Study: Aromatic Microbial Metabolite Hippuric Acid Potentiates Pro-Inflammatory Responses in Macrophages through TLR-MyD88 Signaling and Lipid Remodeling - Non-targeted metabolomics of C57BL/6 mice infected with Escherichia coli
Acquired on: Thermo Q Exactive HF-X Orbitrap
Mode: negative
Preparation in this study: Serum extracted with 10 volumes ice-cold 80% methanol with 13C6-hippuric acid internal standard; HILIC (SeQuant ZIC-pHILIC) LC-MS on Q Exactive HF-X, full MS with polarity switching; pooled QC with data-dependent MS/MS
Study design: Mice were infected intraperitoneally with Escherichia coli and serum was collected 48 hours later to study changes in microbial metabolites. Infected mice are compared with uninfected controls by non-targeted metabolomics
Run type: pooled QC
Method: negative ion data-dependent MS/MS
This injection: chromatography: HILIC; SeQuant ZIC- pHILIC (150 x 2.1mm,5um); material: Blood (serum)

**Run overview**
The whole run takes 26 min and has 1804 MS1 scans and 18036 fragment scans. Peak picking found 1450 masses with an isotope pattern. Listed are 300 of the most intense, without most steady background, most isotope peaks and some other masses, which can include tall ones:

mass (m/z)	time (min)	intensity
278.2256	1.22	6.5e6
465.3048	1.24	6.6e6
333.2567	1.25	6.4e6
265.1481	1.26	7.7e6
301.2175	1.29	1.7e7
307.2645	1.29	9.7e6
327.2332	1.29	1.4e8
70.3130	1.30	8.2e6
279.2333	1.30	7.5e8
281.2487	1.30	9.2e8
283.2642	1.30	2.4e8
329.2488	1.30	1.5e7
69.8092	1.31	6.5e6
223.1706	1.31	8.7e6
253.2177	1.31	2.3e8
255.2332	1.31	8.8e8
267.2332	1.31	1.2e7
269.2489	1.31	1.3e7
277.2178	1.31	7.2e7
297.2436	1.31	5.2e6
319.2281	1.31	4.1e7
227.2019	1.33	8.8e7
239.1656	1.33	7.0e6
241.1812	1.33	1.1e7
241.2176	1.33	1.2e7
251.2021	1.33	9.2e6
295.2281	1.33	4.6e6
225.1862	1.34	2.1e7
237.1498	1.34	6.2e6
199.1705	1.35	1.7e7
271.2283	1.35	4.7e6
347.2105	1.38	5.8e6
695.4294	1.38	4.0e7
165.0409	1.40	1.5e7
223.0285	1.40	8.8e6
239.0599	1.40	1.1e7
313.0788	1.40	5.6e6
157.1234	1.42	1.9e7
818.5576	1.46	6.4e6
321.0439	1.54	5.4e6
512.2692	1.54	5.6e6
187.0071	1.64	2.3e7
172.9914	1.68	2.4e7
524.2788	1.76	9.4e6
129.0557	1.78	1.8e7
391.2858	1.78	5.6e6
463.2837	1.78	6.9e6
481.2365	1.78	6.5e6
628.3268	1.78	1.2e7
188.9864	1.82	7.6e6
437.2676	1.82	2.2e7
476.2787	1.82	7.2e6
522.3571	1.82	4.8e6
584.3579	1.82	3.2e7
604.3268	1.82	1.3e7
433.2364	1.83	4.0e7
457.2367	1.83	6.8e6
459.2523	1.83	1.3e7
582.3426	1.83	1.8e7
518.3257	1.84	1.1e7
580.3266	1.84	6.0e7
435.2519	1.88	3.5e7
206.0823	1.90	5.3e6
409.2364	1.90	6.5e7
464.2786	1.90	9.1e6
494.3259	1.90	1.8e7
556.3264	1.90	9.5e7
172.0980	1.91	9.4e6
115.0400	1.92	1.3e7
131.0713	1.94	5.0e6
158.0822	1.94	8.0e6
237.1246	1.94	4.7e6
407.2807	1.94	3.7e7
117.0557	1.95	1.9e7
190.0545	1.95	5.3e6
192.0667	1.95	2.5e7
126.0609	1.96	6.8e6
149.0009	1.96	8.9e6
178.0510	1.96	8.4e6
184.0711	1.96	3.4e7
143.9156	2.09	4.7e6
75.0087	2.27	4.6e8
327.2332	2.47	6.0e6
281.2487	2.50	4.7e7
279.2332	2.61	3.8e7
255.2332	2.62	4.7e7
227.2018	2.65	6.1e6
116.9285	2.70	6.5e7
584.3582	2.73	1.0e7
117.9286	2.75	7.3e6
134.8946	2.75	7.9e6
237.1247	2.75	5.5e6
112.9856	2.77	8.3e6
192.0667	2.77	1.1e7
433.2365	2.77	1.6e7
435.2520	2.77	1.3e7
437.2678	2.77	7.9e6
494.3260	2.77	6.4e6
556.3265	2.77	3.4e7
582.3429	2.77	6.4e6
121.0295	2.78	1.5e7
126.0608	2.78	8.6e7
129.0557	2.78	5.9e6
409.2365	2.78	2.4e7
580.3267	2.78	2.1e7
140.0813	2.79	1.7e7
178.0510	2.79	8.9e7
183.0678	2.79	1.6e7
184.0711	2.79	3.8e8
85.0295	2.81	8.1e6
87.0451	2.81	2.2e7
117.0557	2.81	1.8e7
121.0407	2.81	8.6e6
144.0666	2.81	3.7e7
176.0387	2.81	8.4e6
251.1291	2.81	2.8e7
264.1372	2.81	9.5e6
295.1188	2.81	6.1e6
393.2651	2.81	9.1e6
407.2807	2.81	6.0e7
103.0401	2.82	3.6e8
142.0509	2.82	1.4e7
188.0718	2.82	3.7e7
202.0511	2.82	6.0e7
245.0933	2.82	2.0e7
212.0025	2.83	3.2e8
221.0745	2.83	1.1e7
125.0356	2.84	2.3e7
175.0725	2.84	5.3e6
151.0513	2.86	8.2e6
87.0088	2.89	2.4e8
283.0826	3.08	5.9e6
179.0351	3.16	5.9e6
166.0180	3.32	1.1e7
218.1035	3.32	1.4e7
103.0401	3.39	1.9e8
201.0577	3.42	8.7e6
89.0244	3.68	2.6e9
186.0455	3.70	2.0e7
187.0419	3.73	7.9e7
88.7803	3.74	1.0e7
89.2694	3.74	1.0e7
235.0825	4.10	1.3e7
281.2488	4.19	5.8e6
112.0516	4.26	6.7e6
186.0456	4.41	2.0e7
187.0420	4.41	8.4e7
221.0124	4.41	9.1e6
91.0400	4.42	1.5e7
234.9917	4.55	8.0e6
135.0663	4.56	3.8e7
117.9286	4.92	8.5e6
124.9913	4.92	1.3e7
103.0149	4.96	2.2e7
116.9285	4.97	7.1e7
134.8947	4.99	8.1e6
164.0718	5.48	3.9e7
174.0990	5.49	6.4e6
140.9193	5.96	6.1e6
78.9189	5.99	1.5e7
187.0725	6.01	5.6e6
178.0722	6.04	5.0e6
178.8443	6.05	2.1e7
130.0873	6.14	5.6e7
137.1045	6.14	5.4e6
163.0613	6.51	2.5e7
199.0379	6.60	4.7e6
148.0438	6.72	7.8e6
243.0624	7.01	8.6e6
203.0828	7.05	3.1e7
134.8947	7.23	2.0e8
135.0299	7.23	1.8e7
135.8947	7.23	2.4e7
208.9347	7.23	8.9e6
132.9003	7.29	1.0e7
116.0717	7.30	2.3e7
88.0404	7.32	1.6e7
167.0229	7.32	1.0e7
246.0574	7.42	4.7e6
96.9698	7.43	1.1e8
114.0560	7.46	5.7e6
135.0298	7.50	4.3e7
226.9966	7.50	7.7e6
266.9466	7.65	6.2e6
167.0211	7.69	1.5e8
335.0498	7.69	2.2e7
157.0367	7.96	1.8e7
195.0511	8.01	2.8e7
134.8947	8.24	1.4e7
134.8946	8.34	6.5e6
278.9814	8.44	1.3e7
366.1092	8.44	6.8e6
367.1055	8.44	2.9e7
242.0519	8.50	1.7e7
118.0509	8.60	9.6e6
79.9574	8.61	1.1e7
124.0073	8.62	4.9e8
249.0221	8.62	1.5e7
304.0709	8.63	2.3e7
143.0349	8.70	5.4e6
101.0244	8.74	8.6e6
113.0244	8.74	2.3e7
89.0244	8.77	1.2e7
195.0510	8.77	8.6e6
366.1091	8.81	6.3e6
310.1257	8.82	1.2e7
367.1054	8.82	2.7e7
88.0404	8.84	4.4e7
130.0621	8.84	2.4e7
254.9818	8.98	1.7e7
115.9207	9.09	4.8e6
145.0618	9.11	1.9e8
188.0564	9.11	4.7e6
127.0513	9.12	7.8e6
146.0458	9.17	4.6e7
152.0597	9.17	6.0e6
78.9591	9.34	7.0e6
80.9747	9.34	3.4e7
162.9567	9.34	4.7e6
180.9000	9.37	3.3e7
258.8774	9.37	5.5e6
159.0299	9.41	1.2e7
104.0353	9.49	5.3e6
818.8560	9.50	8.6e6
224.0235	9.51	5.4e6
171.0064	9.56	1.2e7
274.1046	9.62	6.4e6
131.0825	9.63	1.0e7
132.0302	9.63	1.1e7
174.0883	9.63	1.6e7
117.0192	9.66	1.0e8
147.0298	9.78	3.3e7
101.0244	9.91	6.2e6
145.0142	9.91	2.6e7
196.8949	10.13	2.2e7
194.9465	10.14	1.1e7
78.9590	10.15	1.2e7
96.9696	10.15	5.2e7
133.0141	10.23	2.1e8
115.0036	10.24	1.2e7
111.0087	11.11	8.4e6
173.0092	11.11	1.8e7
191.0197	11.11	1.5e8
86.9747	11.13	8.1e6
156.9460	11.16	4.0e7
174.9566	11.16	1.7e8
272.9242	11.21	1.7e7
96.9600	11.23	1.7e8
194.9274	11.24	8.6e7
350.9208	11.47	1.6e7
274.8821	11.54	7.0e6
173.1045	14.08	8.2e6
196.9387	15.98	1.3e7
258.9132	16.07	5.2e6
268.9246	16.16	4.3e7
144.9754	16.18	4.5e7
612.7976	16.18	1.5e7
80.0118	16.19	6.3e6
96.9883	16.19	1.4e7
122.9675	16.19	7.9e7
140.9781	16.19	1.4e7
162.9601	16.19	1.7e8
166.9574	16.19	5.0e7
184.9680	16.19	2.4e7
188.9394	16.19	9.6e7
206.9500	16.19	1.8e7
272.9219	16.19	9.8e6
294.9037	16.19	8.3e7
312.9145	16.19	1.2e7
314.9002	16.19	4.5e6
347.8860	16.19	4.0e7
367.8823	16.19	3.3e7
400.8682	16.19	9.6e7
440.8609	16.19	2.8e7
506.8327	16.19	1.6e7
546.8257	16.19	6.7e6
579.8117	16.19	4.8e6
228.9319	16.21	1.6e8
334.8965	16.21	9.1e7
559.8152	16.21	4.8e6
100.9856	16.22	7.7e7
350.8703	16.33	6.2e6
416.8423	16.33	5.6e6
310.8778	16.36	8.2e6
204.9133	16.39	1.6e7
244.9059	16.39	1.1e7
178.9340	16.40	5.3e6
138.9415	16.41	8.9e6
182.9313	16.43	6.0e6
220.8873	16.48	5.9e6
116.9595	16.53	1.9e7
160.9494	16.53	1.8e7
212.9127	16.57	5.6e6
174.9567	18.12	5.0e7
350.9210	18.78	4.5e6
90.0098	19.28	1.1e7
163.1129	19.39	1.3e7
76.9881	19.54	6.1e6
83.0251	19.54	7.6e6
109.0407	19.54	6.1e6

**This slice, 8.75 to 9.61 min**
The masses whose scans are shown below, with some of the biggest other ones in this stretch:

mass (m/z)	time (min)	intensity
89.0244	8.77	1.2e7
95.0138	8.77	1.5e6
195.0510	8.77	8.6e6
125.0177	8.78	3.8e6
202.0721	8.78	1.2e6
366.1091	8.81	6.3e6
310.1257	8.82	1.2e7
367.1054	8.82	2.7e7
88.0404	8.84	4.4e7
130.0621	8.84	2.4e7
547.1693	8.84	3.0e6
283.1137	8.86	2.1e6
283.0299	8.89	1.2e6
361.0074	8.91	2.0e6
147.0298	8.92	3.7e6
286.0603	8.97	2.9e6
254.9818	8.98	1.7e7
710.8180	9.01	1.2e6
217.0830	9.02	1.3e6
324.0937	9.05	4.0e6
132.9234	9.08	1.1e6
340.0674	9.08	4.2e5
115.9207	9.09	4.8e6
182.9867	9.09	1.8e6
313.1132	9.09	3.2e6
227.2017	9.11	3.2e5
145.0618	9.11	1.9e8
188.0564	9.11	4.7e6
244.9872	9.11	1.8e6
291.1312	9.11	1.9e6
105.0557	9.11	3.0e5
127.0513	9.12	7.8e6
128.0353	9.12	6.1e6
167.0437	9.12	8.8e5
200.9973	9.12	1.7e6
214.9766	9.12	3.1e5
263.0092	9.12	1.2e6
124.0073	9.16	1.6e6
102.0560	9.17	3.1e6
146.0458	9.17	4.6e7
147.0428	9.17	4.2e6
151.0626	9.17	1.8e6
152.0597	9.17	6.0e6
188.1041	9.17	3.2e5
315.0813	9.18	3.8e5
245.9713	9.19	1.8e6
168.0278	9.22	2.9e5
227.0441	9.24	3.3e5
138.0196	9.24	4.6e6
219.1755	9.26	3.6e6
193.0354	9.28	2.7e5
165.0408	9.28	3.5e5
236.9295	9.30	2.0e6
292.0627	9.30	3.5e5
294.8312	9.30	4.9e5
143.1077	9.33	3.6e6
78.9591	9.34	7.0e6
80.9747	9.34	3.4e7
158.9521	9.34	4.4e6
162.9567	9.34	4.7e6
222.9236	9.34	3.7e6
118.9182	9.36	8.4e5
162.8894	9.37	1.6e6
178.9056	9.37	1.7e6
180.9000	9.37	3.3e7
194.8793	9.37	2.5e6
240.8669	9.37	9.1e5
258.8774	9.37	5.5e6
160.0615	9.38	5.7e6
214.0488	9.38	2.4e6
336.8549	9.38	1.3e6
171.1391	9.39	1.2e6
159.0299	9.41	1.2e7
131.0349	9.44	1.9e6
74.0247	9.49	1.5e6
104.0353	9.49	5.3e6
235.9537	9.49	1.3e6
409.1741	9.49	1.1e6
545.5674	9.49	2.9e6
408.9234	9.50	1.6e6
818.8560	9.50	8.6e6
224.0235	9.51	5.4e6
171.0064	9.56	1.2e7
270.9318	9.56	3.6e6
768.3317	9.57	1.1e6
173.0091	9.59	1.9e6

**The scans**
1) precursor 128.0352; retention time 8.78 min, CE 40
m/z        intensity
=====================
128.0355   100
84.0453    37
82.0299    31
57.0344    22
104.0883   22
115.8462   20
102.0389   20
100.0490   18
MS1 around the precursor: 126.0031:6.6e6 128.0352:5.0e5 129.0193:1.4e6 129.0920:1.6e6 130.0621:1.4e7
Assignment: Composition C5H6NO3-; not identified further. Estimated probability 0.98.
Peak assignments:
- 57.0344 C3H5O- loss of C2HNO2
- 82.0299 C4H4NO- loss of CH2O2
- 84.0453 C4H6NO- loss of CO2
- 128.0355 precursor

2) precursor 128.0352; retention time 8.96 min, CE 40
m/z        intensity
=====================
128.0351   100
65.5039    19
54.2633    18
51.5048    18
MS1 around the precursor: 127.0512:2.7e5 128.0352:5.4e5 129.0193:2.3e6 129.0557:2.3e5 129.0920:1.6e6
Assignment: Composition C5H6NO3-; not identified further. A better scan would help confirm this.

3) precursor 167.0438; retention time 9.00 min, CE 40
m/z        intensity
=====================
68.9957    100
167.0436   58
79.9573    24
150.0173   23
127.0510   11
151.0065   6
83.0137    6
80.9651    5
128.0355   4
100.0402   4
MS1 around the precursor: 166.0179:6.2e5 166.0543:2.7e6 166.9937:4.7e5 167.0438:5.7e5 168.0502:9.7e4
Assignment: Best ion formula, uncertain: C5H8N2NaO3-. Another ion of the same compound would help confirm this. Estimated probability 0.82. The spectrum may be mixed.
Peak assignments:
- 68.9957 CH2NaO2- loss of C4H6N2O
- 83.0137 C4H3O2- loss of CH5N2NaO
- 127.0510 C5H7N2O2- loss of HNaO
- 128.0355 C5H6NO3- loss of H2NNa
- 150.0173 C5H5NNaO3- loss of NH3
- 167.0436 precursor

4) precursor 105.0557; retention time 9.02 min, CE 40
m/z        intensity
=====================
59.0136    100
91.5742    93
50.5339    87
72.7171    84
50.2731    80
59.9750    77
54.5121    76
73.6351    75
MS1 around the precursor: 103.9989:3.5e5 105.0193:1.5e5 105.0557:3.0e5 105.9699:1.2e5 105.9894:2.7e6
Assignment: Best ion formula, uncertain: C4H9O3-. Another ion of the same compound would help confirm this. Much of the strong signal is not assigned to this ion.

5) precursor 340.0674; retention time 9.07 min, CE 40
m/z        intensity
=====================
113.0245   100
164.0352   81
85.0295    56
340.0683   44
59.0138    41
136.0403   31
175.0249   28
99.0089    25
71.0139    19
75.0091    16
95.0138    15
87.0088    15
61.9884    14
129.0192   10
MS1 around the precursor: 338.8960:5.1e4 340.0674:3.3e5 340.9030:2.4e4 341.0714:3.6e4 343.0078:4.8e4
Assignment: Composition C14H14NO9-; not identified further. Estimated probability 0.99.
Peak assignments:
- 59.0138 C2H3O2-
- 71.0139 C3H3O2-
- 75.0091 C2H3O3-
- 85.0295 C4H5O2-
- 87.0088 C3H3O3-
- 95.0138 C5H3O2-
- 99.0089 C4H3O3-
- 113.0245 C5H5O3-
- 129.0192 C5H5O4-
- 136.0403 C7H6NO2-
- 164.0352 C8H6NO3- loss of C6H8O6
- 175.0249 C6H7O6- loss of C8H7NO3
- 340.0683 precursor

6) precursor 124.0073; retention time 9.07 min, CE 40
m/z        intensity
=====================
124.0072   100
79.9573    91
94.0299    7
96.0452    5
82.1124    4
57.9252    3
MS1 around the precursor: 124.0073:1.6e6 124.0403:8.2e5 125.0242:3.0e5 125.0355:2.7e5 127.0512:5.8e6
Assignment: Taurine, NCCS(=O)(=O)O; C2H7NO3S, [M-H]-. No standard was run. Estimated probability 0.95. Likely class: Organic sulfonic acids and derivatives.
Possible structures for C2H7NO3S [M-H]- (probability):
- Taurine, NCCS(=O)(=O)O (95%)
- not listed (5%)

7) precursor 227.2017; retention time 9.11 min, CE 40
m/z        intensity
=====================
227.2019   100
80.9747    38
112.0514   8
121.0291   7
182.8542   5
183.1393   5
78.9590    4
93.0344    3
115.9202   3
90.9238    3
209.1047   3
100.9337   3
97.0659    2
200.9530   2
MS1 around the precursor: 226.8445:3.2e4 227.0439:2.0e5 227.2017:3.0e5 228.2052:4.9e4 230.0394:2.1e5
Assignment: C14H27O2-; most likely C14H28O2 as [M-H]-. No structure assigned.

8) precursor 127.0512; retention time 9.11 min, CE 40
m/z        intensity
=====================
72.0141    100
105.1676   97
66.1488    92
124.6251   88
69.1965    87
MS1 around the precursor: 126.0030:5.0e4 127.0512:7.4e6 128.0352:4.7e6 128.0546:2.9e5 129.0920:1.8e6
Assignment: Composition C5H7N2O2-; not identified further. Another ion of the same compound would help confirm this. Much of the strong signal is not assigned to this ion.

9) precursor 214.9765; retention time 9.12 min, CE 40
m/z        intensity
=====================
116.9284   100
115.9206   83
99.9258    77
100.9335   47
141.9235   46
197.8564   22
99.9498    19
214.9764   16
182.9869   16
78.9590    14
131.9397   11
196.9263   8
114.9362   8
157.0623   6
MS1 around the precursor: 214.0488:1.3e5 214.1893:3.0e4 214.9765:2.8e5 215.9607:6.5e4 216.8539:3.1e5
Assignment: Likely inorganic or metal-containing ion. Estimated probability 0.80.

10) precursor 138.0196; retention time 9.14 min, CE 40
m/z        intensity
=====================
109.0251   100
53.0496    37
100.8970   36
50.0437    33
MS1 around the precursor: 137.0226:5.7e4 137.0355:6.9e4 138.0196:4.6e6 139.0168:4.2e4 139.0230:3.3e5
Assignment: C6H4NO3-; most likely C6H5NO3 as [M-H]-. No structure assigned. Much of the strong signal is not assigned to this ion.

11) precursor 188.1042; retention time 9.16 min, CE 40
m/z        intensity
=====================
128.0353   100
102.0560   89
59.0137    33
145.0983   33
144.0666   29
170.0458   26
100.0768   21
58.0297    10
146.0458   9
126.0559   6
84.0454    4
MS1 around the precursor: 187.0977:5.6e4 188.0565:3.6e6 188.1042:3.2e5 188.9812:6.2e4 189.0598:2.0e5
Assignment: C7H14N3O3-; most likely C7H15N3O3 as [M-H]-. No structure assigned. Estimated probability 0.98. Likely class: Carboxylic acids and derivatives.
Peak assignments:
- 58.0297 C2H4NO- loss of C5H10N2O2
- 59.0137 C2H3O2- loss of C5H11N3O
- 100.0768 C5H10NO- loss of C2H4N2O2
- 102.0560 C4H8NO2- loss of C3H6N2O
- 126.0559 C6H8NO2- loss of CH6N2O
- 128.0353 C5H6NO3- loss of C2H8N2
- 144.0666 C6H10NO3- loss of CH4N2
- 145.0983 C6H13N2O2- loss of HNCO

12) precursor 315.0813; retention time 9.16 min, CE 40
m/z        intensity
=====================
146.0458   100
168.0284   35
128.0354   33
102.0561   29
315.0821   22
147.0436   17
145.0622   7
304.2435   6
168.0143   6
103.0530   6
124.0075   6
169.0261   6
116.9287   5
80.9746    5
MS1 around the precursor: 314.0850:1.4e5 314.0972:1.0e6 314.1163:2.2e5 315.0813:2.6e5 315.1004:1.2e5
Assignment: Composition C10H16N2NaO8-; not identified further. Estimated probability 0.96. Likely class: Carboxylic acids and derivatives. Another ion of the same compound would help confirm this.
Peak assignments:
- 102.0561 C4H8NO2-
- 128.0354 C5H6NO3- loss of C5H10NNaO5
- 145.0622 C5H9N2O3- loss of C5H7NaO5
- 146.0458 C5H8NO4- loss of C5H8NNaO4
- 147.0436 C7H8NaO2- loss of C3H8N2O6
- 168.0143 C3H6NO7- loss of C7H10NNaO
- 168.0284 C5H7NNaO4- loss of C5H9NO4
- 169.0261 C6H5N2O4-
- 315.0821 precursor

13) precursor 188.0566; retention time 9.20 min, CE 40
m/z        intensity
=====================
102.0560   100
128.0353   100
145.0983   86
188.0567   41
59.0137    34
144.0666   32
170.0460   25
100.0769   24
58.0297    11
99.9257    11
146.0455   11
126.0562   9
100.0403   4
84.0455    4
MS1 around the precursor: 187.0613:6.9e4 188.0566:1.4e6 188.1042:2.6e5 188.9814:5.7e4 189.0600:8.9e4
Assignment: Putatively N-acetyl-dl-glutamic acid (C7H11NO5, [M-H]-): OC(C)=NC(CCC(=O)O)C(=O)O.
Peak assignments:
- 58.0297 C2H4NO- loss of C5H6O4
- 59.0137 C2H3O2- acetate or sugar cross-ring ion
- 84.0455 C4H6NO- loss of C3H4O4
- 100.0403 C4H6NO2- loss of C3H4O3
- 100.0769 C5H10NO- loss of C2O4
- 102.0560 C4H8NO2- loss of C3H2O3
- 126.0562 C6H8NO2- loss of CH2O3
- 128.0353 C5H6NO3- from *CC(N=C(C)O)C(=O)O
- 144.0666 C6H10NO3- loss of CO2
- 146.0455 C5H8NO4- loss of C2H2O
- 170.0460 C7H8NO4- loss of H2O
- 188.0567 precursor

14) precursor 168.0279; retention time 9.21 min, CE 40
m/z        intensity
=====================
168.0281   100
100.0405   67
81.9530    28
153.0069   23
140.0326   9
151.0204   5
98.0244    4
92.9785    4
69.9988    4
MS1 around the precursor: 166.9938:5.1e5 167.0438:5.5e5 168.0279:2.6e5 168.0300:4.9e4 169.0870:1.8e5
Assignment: Composition C5H7NNaO4-; not identified further. Another ion of the same compound would help confirm this. Estimated probability 0.98.
Peak assignments:
- 98.0244 C4H4NO2- loss of CH3NaO2
- 100.0405 C4H6NO2- loss of CHNaO2
- 140.0326 C4H7NNaO3- loss of CO
- 168.0281 precursor

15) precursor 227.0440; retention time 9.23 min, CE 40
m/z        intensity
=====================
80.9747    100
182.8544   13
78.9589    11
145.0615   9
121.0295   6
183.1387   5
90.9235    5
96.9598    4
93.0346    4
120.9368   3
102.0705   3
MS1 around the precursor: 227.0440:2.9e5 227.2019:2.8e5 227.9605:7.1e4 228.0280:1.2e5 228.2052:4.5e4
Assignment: Likely inorganic or metal-containing ion. Estimated probability 0.65. The spectrum may be mixed.

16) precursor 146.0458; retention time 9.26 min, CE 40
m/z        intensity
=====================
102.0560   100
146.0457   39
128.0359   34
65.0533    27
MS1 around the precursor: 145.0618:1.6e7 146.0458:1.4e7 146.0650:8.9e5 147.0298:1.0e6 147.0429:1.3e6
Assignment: C5H8NO4-; most likely C5H9NO4 as [M-H]-. No structure assigned. Estimated probability 0.97.
Peak assignments:
- 102.0560 C4H8NO2- loss of CO2
- 128.0359 C5H6NO3- loss of H2O
- 146.0457 precursor
Possible structures for C5H9NO4 [M-H]- (probability):
- glutamic acid, NC(CCC(=O)O)C(=O)O (48%)
- threo-beta-Methylaspartic acid, CC(C(=O)O)C(N)C(=O)O (11%)
- 3-Aminopentanedioic acid, NC(CC(=O)O)CC(=O)O (7%)
- not listed (34%)

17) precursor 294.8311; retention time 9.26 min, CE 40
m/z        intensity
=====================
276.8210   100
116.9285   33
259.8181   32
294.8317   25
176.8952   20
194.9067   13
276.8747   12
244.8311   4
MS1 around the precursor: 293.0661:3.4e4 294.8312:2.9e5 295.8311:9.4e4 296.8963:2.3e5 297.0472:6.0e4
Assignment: Likely inorganic or metal-containing ion. Estimated probability 0.80.

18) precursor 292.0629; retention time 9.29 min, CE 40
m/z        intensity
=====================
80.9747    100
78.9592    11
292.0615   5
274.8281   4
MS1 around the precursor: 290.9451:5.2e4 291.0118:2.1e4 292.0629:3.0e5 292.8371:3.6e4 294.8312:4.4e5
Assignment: Ranked ion formulas (unconfirmed): C11H16Cl2N3O2- 0.13.

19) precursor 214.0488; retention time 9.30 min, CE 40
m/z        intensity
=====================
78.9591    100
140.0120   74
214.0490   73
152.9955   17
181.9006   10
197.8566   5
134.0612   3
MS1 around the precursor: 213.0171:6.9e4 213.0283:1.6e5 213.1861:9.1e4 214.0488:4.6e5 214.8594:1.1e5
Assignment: Composition C5H13NO6P-; not identified further. Estimated probability 1.00.
Peak assignments:
- 78.9591 O3P- loss of C5H13NO3
- 140.0120 C2H7NO4P- loss of C3H6O2
- 152.9955 C3H6O5P- loss of C2H7NO
- 214.0490 precursor

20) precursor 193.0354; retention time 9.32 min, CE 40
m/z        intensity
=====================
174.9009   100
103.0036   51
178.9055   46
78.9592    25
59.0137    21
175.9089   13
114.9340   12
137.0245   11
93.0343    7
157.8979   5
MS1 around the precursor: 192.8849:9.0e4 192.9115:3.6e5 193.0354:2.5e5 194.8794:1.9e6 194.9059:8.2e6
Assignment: Best ion formula, uncertain: C6H9O7-. The spectrum may be mixed.

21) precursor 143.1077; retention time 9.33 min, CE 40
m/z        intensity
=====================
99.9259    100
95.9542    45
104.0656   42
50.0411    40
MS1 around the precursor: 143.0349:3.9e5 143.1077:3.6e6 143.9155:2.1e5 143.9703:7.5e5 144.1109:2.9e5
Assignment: Composition C8H15O2-; not identified further. Much of the strong signal is not assigned to this ion.

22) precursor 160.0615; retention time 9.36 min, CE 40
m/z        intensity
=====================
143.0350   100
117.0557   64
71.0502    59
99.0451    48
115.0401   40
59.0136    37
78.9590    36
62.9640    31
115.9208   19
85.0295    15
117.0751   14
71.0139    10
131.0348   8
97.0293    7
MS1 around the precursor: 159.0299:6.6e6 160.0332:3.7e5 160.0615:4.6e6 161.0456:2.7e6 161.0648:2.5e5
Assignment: C6H10NO4-; most likely C6H11NO4 as [M-H]-. No structure assigned. Estimated probability 0.96.
Peak assignments:
- 59.0136 C2H3O2- loss of C4H7NO2
- 71.0139 C3H3O2- loss of C3H7NO2
- 71.0502 C4H7O- loss of C2H3NO3
- 85.0295 C4H5O2- loss of C2H5NO2
- 97.0293 C5H5O2- loss of CH5NO2
- 99.0451 C5H7O2- loss of CH3NO2
- 115.0401 C5H7O3- loss of CH3NO
- 117.0557 C5H9O3- loss of HNCO
- 131.0348 C5H7O4- loss of CH3N
- 143.0350 C6H7O4- loss of NH3

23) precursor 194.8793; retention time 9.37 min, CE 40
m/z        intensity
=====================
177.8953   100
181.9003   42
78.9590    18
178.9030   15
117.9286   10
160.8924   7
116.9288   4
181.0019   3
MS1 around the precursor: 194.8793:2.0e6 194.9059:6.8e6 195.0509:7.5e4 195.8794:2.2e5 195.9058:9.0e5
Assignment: Likely inorganic or metal-containing ion. Estimated probability 0.80. The spectrum may be mixed.

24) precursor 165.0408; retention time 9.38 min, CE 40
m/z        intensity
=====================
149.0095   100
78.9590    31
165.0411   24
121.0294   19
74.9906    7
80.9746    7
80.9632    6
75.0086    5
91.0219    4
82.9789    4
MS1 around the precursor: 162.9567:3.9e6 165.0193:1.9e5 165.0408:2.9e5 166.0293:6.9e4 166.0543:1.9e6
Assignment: Best ion formula, uncertain: C5H9O6-. Another ion of the same compound would help confirm this. Estimated probability 0.58. The spectrum may be mixed.
Peak assignments:
- 75.0086 C2H3O3- loss of C3H6O3
- 149.0095 C4H5O6- loss of CH4
- 165.0411 precursor

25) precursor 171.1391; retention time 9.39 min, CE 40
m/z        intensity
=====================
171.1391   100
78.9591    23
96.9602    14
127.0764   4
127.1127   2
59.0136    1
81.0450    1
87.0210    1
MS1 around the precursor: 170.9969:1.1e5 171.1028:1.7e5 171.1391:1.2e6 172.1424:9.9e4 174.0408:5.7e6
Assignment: Best ion formula, uncertain: C10H19O2-. A better scan would help confirm this.

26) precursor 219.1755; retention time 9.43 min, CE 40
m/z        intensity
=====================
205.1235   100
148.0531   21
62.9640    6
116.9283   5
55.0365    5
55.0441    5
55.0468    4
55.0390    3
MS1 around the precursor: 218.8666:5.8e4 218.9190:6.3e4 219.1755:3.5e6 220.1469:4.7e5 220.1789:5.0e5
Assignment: Best ion formula, uncertain: C15H23O-. Much of the strong signal is not assigned to this ion.

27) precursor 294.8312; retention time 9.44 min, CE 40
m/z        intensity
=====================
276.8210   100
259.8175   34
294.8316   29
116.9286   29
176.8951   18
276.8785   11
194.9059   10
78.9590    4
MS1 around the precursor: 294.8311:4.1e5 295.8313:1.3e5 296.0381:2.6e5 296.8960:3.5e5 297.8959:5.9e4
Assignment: Likely inorganic or metal-containing ion. Estimated probability 0.80.

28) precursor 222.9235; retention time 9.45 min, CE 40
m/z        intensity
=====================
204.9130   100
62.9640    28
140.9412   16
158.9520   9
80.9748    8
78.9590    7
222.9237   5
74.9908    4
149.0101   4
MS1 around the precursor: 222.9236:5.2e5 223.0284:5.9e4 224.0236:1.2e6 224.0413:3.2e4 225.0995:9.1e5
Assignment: Likely inorganic or metal-containing ion. Estimated probability 0.80.

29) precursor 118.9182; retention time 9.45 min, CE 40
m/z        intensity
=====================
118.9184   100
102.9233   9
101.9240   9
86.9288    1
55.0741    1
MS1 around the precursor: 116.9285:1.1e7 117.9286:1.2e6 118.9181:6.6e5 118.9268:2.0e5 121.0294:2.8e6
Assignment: Likely inorganic or metal-containing ion. A better scan would help confirm this. Estimated probability 0.78.

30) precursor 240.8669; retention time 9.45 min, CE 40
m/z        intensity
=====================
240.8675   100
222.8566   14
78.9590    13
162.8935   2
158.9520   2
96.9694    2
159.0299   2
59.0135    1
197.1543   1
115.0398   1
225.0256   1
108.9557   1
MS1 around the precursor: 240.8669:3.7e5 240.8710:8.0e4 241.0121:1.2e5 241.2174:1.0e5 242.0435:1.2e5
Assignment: Likely inorganic or metal-containing ion. Estimated probability 0.80.

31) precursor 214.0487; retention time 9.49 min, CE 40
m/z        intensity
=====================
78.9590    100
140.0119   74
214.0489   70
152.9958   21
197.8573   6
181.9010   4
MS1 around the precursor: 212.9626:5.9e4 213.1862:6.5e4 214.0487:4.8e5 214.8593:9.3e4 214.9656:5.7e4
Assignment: Composition C5H13NO6P-; not identified further. Estimated probability 1.00. Likely class: Glycerophospholipids.
Peak assignments:
- 78.9590 O3P- loss of C5H13NO3
- 140.0119 C2H7NO4P- loss of C3H6O2
- 152.9958 C3H6O5P- loss of C2H7NO
- 214.0489 precursor

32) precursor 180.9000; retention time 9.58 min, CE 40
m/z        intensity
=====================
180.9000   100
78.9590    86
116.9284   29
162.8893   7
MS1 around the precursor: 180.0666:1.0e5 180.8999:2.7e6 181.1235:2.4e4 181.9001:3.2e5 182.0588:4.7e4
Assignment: Likely inorganic or metal-containing ion. Estimated probability 0.80.

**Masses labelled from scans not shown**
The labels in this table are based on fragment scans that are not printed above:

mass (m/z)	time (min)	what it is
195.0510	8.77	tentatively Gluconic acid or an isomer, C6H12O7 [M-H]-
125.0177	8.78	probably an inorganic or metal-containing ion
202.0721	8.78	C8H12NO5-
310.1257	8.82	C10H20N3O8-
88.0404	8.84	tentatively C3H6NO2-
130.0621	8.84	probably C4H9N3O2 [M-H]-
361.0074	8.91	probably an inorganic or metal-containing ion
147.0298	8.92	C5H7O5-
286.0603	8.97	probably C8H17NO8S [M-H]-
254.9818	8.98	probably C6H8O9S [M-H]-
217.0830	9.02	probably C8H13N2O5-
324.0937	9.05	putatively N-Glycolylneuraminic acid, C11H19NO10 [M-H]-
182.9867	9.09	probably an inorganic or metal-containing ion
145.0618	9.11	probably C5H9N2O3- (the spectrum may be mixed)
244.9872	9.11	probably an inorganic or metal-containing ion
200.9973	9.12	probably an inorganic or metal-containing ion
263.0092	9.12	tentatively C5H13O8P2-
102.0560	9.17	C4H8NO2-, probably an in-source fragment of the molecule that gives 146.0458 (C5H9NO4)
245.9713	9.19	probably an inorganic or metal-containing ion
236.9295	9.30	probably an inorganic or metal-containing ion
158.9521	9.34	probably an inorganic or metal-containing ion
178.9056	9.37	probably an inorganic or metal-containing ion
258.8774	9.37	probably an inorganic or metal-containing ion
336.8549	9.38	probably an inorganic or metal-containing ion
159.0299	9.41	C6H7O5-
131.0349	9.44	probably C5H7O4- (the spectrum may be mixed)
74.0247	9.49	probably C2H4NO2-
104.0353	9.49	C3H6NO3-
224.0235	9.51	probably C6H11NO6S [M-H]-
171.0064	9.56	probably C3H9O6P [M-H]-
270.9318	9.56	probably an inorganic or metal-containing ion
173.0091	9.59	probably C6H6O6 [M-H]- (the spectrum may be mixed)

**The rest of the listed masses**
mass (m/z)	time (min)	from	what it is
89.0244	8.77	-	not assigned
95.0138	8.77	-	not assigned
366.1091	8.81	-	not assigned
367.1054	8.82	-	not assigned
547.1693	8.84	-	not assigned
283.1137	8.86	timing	probably [2M+Na-2H]- of the molecule that gives 130.0621 (C4H9N3O2)
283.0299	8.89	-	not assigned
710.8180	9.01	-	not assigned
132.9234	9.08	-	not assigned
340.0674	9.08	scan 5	C14H14NO9-
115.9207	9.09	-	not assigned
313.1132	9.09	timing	probably [2M+Na-2H]- of the molecule that gives 145.0618 (C5H10N2O3)
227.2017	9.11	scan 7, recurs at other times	probably C14H28O2 [M-H]- (perhaps background, or a peak's tail)
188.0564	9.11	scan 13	putatively N-acetyl-dl-glutamic acid, C7H11NO5 [M-H]-
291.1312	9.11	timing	probably [2M-H]- of the molecule that gives 145.0618 (C5H10N2O3)
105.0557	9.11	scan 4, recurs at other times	tentatively C4H9O3- (the spectrum may be mixed) (perhaps background, or a peak's tail)
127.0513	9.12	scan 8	probably C5H7N2O2- (the spectrum may be mixed)
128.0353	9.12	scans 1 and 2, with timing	C5H6NO3-, probably an in-source fragment of the molecule that gives 188.0564 (putatively N-acetyl-dl-glutamic acid)
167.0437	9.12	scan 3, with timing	probably [M+Na-2H]- of the molecule that gives 145.0618 (C5H10N2O3)
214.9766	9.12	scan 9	probably an inorganic or metal-containing ion
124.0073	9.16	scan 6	Taurine, C2H7NO3S [M-H]-
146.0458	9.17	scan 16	probably C5H9NO4 [M-H]-
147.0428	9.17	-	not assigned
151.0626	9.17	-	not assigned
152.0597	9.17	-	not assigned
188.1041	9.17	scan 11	probably C7H15N3O3 [M-H]-
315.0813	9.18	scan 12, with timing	probably [2M+Na-2H]- of the molecule that gives 146.0458 (C5H9NO4)
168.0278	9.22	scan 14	probably C5H7NNaO4-
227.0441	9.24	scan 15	probably an inorganic or metal-containing ion
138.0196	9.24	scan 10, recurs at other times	probably C6H5NO3 [M-H]- (the spectrum may be mixed) (perhaps background, or a peak's tail)
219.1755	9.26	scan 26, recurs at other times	tentatively C15H23O- (the spectrum may be mixed) (perhaps background, or a peak's tail)
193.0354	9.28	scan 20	tentatively C6H9O7- (the spectrum may be mixed)
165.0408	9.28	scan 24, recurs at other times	tentatively C5H9O6- (the spectrum may be mixed) (perhaps background, or a peak's tail)
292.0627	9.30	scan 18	not assigned
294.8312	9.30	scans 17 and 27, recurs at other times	probably an inorganic or metal-containing ion (perhaps background, or a peak's tail)
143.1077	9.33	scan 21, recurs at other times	probably C8H15O2- (the spectrum may be mixed) (perhaps background, or a peak's tail)
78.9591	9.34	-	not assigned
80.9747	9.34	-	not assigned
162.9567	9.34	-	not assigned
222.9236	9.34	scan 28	probably an inorganic or metal-containing ion
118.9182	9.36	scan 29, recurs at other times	probably an inorganic or metal-containing ion (perhaps background, or a peak's tail)
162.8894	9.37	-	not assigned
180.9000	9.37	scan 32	probably an inorganic or metal-containing ion
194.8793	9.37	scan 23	probably an inorganic or metal-containing ion
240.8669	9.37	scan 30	probably an inorganic or metal-containing ion
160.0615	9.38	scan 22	probably C6H11NO4 [M-H]-
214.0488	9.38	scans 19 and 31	C5H13NO6P-
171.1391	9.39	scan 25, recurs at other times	tentatively C10H19O2- (perhaps background, or a peak's tail)
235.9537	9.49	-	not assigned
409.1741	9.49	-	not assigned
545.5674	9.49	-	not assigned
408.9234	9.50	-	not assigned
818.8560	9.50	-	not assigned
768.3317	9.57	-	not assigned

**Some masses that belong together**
- At 8.84 min, 2 masses probably come from one molecule, C4H9N3O2: 130.0621 [M-H]- and 283.1137 [2M+Na-2H]-.
- At 9.11 min, 2 masses probably come from one molecule, putatively N-acetyl-dl-glutamic acid (C7H11NO5): 188.0564 [M-H]- and 128.0353 fragment.
- At 9.11 min, 4 masses probably come from one molecule, C5H10N2O3: 145.0618 [M-H]-, 167.0437 [M+Na-2H]-, 291.1312 [2M-H]- and 313.1132 [2M+Na-2H]-.
- At 9.17 min, 3 masses probably come from one molecule, C5H9NO4: 146.0458 [M-H]-, 315.0813 [2M+Na-2H]- and 102.0560 fragment.